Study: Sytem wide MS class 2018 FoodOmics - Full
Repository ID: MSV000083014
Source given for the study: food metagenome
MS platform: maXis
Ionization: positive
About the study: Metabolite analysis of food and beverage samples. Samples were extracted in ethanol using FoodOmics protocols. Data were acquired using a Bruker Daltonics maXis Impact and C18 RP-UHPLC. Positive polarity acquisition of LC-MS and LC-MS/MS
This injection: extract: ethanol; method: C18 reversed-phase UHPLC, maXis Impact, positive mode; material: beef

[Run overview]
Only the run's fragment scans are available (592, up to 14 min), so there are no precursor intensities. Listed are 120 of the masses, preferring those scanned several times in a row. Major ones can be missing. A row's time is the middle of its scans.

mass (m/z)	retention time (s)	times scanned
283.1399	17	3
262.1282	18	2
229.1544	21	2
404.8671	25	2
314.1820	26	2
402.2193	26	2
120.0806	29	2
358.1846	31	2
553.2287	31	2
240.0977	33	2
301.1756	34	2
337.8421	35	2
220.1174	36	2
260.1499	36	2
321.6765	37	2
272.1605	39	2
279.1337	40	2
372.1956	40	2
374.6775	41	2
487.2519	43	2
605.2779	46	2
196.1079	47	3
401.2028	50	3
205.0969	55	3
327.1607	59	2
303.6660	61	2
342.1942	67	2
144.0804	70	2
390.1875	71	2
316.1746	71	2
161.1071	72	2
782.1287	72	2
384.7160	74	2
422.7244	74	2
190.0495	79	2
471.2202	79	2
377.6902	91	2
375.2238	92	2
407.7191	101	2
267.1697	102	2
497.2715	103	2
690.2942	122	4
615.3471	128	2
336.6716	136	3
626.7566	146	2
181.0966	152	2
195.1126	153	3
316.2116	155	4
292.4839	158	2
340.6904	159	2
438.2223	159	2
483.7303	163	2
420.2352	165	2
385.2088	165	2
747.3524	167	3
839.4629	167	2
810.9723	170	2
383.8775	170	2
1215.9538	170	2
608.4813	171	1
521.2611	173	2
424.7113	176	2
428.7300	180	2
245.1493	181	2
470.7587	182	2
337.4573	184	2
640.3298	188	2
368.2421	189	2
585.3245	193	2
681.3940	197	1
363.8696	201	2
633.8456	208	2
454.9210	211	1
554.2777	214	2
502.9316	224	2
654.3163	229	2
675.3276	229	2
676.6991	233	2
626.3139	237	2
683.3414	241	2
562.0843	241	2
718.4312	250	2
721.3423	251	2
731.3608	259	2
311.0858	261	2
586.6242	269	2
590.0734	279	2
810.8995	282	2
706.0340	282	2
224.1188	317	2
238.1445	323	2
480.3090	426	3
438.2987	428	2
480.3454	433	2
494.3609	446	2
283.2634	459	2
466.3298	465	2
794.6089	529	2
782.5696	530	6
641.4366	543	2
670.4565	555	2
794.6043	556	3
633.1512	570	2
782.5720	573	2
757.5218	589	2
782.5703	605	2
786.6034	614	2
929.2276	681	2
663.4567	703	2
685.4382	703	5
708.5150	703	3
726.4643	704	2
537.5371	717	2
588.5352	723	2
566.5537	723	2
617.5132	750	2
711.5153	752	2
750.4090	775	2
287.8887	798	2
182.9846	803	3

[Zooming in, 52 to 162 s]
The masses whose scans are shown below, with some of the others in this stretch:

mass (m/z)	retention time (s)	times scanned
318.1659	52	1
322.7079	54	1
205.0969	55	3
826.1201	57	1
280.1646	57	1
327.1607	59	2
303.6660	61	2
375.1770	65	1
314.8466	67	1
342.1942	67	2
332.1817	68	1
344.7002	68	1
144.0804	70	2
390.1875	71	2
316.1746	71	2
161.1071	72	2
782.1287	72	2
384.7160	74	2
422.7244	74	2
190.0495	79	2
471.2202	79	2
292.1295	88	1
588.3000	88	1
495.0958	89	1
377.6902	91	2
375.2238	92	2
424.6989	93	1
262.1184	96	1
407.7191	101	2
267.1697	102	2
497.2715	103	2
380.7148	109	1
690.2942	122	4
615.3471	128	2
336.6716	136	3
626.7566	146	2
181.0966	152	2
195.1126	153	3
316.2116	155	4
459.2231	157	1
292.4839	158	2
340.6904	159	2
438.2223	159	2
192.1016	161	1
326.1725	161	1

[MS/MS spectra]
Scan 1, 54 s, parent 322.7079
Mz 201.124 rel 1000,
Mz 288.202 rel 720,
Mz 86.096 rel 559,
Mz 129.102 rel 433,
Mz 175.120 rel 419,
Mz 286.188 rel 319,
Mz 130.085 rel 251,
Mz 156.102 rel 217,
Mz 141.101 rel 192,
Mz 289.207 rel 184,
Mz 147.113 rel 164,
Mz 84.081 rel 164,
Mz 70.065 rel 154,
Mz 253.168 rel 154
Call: Low-mass fragments fit 86.096 C5H12N+, 84.081 C5H10N+, 70.065 C4H8N+. Formula: undetermined. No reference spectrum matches.

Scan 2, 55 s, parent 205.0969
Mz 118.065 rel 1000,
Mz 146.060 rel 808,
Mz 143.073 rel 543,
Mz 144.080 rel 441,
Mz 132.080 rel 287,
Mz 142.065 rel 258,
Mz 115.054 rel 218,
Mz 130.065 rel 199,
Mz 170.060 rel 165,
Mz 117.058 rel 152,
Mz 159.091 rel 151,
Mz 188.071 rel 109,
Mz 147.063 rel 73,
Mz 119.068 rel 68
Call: Tryptophan, C11H12N2O2, [M+H]+, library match (level 2). SMILES NC(Cc1c[nH]c2ccccc12)C(=O)O.
Peak formulas, by exact mass: 115.054: C9H7+ (C2H6N2O2 lost) | 118.065: C8H8N+ (C3H5NO2 lost) | 130.065: C9H8N+ indolylmethyl (quinolinium) | 132.080: C9H10N+ (C2H3NO2 lost) | 142.065: C10H8N+ (CH5NO2 lost) | 144.080: C10H10N+ (CH3NO2 lost) | 146.060: C9H8NO+ (C2H5NO lost) | 159.091: C10H11N2+ tryptophan immonium | 170.060: C11H8NO+ (H2O + NH3 lost) | 188.071: C11H10NO2+ (NH3 lost)

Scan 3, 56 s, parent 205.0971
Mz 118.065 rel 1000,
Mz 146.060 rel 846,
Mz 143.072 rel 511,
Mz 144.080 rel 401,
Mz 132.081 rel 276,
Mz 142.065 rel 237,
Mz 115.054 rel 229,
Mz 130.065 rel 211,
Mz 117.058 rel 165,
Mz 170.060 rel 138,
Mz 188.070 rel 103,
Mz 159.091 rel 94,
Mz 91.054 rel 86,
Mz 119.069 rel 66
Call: Neutral formula C11H12N2O2 ([M+H]+); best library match Tryptophan, SMILES NC(Cc1c[nH]c2ccccc12)C(=O)O.
Peak formulas, by exact mass: 91.054: C7H7+ | 115.054: C9H7+ (C2H6N2O2 lost) | 118.065: C8H8N+ (C3H5NO2 lost) | 130.065: C9H8N+ indolylmethyl (quinolinium) | 132.081: C9H10N+ (C2H3NO2 lost) | 142.065: C10H8N+ (CH5NO2 lost) | 144.080: C10H10N+ (CH3NO2 lost) | 146.060: C9H8NO+ (C2H5NO lost) | 159.091: C10H11N2+ tryptophan immonium | 170.060: C11H8NO+ (H2O + NH3 lost) | 188.070: C11H10NO2+ (NH3 lost)

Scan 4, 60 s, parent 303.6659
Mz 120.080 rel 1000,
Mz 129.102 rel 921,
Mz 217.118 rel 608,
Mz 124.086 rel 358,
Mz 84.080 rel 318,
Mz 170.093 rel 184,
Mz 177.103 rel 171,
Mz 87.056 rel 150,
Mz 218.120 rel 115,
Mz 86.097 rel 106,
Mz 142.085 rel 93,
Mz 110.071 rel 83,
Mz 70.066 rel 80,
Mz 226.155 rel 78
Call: Low-mass fragments fit 87.056 C3H7N2O+, 86.097 C5H12N+, 84.080 C5H10N+, 70.066 C4H8N+. Formula: undetermined. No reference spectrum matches.

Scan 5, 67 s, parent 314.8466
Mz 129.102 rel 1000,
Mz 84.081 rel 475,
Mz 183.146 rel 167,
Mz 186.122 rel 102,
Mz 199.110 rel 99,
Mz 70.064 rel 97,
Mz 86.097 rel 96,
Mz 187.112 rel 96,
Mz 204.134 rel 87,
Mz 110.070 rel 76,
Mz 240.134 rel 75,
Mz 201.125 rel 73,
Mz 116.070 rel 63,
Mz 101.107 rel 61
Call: Low-mass fragments fit 101.107 C5H13N2+, 86.097 C5H12N+, 84.081 C5H10N+, 70.064 C4H8N+. Formula: undetermined. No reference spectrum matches.

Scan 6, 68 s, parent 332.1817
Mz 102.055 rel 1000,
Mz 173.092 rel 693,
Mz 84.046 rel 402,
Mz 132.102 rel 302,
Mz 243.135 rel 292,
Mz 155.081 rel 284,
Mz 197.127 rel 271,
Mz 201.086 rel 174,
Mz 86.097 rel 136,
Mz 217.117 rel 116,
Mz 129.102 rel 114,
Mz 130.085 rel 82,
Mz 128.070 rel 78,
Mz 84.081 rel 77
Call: Likely formula C14H25N3O6 ([M+H]+, ion C14H26N3O6+). Estimated probability 0.82.
Peak formulas, by exact mass: 84.046: C4H6NO+ | 84.081: C5H10N+ | 86.097: C5H12N+ | 102.055: C4H8NO2+ | 128.070: C6H10NO2+ | 130.085: C6H12NO2+ | 132.102: C6H14NO2+ | 155.081: C7H11N2O2+ | 173.092: C7H13N2O3+ | 197.127: C10H17N2O2+ | 201.086: C8H13N2O4+ | 217.117: C9H17N2O4+ | 243.135: C11H19N2O4+ (C3H7NO2 lost)

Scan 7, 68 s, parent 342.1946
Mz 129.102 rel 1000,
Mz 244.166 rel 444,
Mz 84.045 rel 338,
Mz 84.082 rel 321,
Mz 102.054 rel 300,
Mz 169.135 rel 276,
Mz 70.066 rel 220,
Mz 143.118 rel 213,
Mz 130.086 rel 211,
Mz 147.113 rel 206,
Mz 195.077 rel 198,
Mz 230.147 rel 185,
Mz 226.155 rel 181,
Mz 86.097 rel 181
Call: Low-mass fragments fit 169.135 C9H17N2O+, 102.054 C4H8NO2+, 86.097 C5H12N+, 84.082 C5H10N+, 84.045 C4H6NO+, 70.066 C4H8N+. Formula: undetermined. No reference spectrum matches.

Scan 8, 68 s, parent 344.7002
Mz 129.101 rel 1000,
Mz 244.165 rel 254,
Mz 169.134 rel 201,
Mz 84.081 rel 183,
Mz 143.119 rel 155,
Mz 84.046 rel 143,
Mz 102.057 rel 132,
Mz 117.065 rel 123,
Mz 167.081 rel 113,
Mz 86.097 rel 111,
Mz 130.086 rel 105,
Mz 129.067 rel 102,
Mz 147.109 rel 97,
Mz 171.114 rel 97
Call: Low-mass fragments fit 117.065 C4H9N2O2+, 102.057 C4H8NO2+, 86.097 C5H12N+, 84.081 C5H10N+. Formula: undetermined. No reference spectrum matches.

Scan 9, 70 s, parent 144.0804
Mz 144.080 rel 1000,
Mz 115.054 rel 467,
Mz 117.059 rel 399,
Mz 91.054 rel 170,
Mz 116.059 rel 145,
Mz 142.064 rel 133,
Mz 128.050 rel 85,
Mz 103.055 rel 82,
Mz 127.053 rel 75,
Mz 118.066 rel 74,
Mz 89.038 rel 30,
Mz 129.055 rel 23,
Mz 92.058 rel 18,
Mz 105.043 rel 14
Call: Composition C10H10N+; not identified further. Estimated probability 1.00.
Peak formulas, by exact mass: 89.038: C7H5+ (C3H5N lost) | 91.054: C7H7+ (C3H3N lost) | 103.055: C8H7+ (C2H3N lost) | 115.054: C9H7+ (CH3N lost) | 118.066: C8H8N+ (C2H2 lost) | 127.053: C10H7+ (NH3 lost) | 128.050: C9H6N+ (CH4 lost) | 144.080: C10H10N+ (precursor)

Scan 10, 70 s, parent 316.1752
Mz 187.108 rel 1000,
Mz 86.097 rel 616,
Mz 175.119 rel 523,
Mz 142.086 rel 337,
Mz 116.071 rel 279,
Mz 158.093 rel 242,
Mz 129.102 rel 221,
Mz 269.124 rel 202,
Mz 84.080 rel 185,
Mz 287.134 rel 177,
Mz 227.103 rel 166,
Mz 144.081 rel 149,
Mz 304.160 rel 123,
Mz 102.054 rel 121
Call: Low-mass fragments fit 144.081 C10H10N+, 116.071 C5H10NO2+, 102.054 C4H8NO2+, 86.097 C5H12N+, 84.080 C5H10N+. Formula: undetermined. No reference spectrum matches.

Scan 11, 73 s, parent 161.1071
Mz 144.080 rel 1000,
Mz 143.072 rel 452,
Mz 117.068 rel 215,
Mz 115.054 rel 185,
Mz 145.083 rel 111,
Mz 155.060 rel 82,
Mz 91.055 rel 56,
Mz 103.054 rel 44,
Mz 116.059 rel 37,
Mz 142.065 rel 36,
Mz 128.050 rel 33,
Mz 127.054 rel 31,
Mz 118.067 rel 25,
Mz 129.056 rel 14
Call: Likely Tryptamine, NCCc1c[nH]c2ccccc12 (C10H12N2, [M+H]+). Estimated probability 0.83. Class: Indoles and derivatives.
Peak formulas, by exact mass: 91.055: C7H7+ (C3H6N2 lost) | 103.054: C8H7+ (C2H6N2 lost) | 115.054: C9H7+ (CH6N2 lost) | 144.080: C10H10N+ (NH3 lost)
Candidates for C10H12N2 [M+H]+, with the chance of each: Tryptamine, NCCc1c[nH]c2ccccc12, p=0.83 | not listed, p=0.17

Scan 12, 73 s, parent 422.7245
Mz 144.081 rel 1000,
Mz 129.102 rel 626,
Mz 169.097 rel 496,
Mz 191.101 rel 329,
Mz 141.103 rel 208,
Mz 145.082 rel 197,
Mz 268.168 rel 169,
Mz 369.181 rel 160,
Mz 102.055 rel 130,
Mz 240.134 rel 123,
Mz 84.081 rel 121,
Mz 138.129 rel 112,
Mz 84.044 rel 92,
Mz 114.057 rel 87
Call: Low-mass fragments fit 144.081 C10H10N+, 138.129 C9H16N+, 102.055 C4H8NO2+, 84.081 C5H10N+, 84.044 C4H6NO+. Formula: undetermined. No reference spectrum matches.

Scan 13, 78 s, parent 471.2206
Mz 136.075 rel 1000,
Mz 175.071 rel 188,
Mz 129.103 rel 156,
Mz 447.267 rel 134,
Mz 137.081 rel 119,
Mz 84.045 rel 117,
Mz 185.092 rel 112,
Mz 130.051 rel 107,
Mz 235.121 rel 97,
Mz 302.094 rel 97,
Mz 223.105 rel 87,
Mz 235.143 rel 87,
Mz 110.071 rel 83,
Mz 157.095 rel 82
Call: Low-mass fragments fit 84.045 C4H6NO+. Formula: undetermined. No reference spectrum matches.

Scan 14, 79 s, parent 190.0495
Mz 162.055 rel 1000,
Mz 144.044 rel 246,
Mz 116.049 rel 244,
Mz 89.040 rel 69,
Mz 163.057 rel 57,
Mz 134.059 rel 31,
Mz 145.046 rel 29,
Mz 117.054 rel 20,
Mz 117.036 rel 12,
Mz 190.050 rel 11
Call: Kynurenic acid, C10H7NO3, [M+H]+, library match (level 2). SMILES O=C(O)c1cc(=O)c2ccccc2[nH]1 Alternative with the same formula: 1-oxo-1,2-dihydroisoquinoline-3-carboxylic acid (O=C(O)c1cc2ccccc2c(=O)[nH]1).
Peak formulas, by exact mass: 89.040: C7H5+ | 116.049: C8H6N+ (C2H2O3 lost) | 134.059: C8H8NO+ (C2O2 lost) | 144.044: C9H6NO+ (CH2O2 lost) | 162.055: C9H8NO2+ (CO lost) | 190.050: C10H8NO3+ (precursor)

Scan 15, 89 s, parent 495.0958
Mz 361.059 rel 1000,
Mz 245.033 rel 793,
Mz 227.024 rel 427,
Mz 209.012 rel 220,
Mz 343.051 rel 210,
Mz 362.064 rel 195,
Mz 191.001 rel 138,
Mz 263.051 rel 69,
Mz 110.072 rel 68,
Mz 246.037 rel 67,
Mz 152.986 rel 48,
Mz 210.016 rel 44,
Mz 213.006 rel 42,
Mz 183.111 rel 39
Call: Tentative formulas, best first: C22H23O11S+, score 0.45. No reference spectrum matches.

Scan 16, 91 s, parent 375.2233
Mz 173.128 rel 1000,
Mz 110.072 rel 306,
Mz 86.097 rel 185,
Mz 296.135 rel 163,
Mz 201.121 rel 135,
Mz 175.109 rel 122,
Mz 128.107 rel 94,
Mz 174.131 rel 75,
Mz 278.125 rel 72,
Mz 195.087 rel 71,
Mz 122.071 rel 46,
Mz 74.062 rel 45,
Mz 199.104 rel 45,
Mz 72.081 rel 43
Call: Likely formula C16H30N4O6 ([M+H]+, ion C16H31N4O6+). Estimated probability 0.92.
Peak formulas, by exact mass: 72.081: C4H10N+ | 86.097: C5H12N+ | 110.072: C5H8N3+ | 122.071: C6H8N3+ | 128.107: C7H14NO+ | 173.128: C8H17N2O2+ | 175.109: C7H15N2O3+ | 199.104: C4H15N4O5+

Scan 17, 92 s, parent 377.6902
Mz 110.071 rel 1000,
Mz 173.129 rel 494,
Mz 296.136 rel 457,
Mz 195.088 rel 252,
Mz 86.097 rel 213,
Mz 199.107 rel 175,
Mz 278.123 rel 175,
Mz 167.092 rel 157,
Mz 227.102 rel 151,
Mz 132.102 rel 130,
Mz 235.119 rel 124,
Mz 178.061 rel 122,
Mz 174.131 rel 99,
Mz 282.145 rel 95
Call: Low-mass fragments fit 86.097 C5H12N+. Formula: undetermined. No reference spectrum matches.

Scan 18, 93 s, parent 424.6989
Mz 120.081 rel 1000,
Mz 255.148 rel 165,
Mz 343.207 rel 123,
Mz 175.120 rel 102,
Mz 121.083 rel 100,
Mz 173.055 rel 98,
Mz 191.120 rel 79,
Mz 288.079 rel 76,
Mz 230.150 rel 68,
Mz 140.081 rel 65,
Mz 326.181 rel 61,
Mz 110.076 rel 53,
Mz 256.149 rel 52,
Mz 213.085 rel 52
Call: Low-mass fragments fit 173.055 C6H9N2O4+. Formula: undetermined. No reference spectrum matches.

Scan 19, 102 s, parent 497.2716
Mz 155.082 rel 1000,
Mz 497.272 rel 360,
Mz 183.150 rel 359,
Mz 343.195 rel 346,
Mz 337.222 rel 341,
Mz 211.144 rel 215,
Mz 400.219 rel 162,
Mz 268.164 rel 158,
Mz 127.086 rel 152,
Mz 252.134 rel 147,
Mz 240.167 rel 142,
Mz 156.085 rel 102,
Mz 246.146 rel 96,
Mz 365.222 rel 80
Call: Likely formula C22H36N6O7 ([M+H]+, ion C22H37N6O7+). Estimated probability 0.99. Class: Polypeptides.
Peak formulas, by exact mass: 127.086: C6H11N2O+ | 155.082: C7H11N2O2+ | 183.150: C10H19N2O+ | 211.144: C11H19N2O2+ | 240.167: C7H22N5O4+ | 246.146: C10H20N3O4+ | 252.134: C12H18N3O3+ | 400.219: C17H30N5O6+ (C5H7NO lost) | 497.272: C22H37N6O7+ (precursor)

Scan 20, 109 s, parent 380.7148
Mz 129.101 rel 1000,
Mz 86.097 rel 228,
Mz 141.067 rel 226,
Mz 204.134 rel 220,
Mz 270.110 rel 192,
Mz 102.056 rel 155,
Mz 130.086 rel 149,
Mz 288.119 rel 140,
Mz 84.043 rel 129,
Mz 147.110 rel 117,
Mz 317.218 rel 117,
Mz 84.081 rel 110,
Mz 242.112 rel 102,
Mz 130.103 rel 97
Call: Low-mass fragments fit 102.056 C4H8NO2+, 86.097 C5H12N+, 84.081 C5H10N+. Formula: undetermined. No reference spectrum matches.

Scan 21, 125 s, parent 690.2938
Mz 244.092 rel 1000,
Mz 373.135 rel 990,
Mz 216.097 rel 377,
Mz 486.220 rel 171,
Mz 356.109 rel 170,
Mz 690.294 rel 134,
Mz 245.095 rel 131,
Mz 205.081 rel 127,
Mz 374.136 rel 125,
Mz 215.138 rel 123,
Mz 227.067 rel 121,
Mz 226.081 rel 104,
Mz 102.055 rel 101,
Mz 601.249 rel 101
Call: Likely formula C27H43N7O14 ([M+H]+, ion C27H44N7O14+). Estimated probability 0.89.
Peak formulas, by exact mass: 102.055: C4H8NO2+ | 205.081: C7H13N2O5+ | 215.138: C10H19N2O3+ | 216.097: C8H14N3O4+ | 601.249: C24H37N6O12+ (C3H7NO2 lost) | 690.294: C27H44N7O14+ (precursor)

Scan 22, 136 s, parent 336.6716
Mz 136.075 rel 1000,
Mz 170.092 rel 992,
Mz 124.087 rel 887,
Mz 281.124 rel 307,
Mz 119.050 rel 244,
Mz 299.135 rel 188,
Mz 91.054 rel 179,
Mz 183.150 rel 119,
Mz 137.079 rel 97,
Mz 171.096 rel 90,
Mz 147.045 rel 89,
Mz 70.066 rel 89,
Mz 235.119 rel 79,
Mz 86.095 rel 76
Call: Low-mass fragments fit 86.095 C5H12N+, 70.066 C4H8N+. Formula: undetermined. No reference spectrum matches.

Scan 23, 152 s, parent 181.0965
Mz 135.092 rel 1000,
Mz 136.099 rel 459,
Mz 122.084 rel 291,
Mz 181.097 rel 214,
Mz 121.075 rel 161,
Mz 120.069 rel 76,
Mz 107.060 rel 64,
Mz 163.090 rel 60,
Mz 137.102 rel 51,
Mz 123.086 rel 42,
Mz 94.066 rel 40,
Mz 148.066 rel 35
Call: Composition C9H13N2O2+; not identified further. Estimated probability 0.99.
Peak formulas, by exact mass: 94.066: C6H8N+ (C3H5NO2 lost) | 107.060: C6H7N2+ (C3H6O2 lost) | 121.075: C7H9N2+ (C2H4O2 lost) | 135.092: C8H11N2+ (CH2O2 lost) | 181.097: C9H13N2O2+ (precursor)

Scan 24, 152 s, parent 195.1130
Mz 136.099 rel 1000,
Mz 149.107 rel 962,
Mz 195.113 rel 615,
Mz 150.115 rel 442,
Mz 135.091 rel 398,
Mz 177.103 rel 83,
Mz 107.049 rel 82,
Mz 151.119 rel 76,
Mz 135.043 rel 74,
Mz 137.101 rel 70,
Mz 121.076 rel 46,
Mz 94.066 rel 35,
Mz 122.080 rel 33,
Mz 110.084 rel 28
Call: Likely formula C10H14N2O2 ([M+H]+, ion C10H15N2O2+). Estimated probability 0.99. Class: Diazines.
Peak formulas, by exact mass: 107.049: C7H7O+ (C3H8N2O lost) | 121.076: C7H9N2+ (C3H6O2 lost) | 135.043: C8H7O2+ (C2H8N2 lost) | 135.091: C8H11N2+ (C2H4O2 lost) | 149.107: C9H13N2+ (CH2O2 lost) | 177.103: C10H13N2O+ (H2O lost) | 195.113: C10H15N2O2+ (precursor)

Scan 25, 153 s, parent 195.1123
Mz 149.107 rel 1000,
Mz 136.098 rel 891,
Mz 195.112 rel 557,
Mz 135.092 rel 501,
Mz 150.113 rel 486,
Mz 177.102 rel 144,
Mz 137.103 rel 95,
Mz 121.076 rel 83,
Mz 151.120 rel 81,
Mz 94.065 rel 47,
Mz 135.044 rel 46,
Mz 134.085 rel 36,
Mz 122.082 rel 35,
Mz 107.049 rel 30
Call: Likely formula C10H14N2O2 ([M+H]+, ion C10H15N2O2+). Estimated probability 0.99.
Peak formulas, by exact mass: 94.065: C6H8N+ | 121.076: C7H9N2+ (C3H6O2 lost) | 135.044: C8H7O2+ (C2H8N2 lost) | 135.092: C8H11N2+ (C2H4O2 lost) | 149.107: C9H13N2+ (CH2O2 lost) | 177.102: C10H13N2O+ (H2O lost) | 195.112: C10H15N2O2+ (precursor)

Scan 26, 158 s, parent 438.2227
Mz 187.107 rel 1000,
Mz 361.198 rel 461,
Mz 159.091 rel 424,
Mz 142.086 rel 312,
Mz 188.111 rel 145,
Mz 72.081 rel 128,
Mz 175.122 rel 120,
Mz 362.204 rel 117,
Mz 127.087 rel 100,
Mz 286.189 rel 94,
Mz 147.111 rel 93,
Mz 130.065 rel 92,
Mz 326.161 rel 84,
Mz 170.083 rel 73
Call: Low-mass fragments fit 72.081 C4H10N+. Formula: undetermined. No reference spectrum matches.

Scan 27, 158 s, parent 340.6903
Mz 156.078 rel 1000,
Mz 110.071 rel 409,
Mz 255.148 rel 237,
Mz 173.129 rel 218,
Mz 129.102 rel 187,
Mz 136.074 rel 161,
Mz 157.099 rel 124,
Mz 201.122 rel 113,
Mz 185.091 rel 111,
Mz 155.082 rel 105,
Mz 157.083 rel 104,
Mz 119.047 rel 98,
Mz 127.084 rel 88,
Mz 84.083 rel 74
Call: Formula: undetermined. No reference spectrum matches.

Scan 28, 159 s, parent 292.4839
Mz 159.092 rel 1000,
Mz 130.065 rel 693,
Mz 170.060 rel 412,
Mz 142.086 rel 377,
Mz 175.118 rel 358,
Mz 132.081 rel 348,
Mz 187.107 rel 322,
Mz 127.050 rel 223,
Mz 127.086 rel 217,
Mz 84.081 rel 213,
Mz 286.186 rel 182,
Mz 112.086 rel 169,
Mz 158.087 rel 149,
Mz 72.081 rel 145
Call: Low-mass fragments fit 84.081 C5H10N+, 72.081 C4H10N+. Formula: undetermined. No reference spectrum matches.

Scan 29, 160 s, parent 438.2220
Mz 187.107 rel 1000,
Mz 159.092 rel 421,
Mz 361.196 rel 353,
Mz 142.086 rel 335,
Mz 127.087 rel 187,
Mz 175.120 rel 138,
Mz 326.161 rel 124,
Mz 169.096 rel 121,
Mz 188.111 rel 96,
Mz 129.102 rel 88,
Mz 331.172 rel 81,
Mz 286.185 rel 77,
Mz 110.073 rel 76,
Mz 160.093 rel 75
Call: Formula: undetermined. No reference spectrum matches.

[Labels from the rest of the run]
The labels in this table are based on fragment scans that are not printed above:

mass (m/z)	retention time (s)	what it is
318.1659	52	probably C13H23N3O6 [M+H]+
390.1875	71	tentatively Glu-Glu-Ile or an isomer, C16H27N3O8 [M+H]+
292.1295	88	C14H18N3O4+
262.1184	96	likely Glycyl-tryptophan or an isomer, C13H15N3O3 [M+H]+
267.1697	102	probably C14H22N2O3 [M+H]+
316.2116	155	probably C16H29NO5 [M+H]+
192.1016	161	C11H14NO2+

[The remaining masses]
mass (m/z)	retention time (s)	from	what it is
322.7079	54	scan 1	unknown
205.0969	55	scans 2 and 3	putatively Tryptophan, C11H12N2O2 [M+H]+
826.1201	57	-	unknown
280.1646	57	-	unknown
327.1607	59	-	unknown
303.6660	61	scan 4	unknown
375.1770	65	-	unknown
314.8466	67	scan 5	unknown
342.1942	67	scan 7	unknown
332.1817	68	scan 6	probably C14H25N3O6 [M+H]+
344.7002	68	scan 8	unknown
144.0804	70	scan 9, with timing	probably [M+H-NH3]+ of the molecule that gives 161.1071 (likely Tryptamine)
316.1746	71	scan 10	unknown
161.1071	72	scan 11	likely Tryptamine, C10H12N2 [M+H]+
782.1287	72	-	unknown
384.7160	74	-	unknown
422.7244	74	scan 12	unknown
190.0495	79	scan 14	putatively Kynurenic acid or an isomer, C10H7NO3 [M+H]+
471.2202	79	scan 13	unknown
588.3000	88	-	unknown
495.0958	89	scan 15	unknown
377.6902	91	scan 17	unknown
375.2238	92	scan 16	probably C16H30N4O6 [M+H]+
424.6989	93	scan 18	unknown
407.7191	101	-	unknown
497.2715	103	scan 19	probably C22H36N6O7 [M+H]+
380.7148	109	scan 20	unknown
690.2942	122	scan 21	probably C27H43N7O14 [M+H]+
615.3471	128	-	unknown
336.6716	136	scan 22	unknown
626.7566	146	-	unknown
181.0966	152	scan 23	C9H13N2O2+
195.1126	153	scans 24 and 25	probably C10H14N2O2 [M+H]+
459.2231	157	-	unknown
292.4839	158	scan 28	unknown
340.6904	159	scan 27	unknown
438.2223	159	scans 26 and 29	unknown
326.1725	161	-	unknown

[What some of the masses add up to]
- At 72 s, 2 masses probably come from one molecule, likely Tryptamine (C10H12N2): 161.1071 [M+H]+ and 144.0804 [M+H-NH3]+.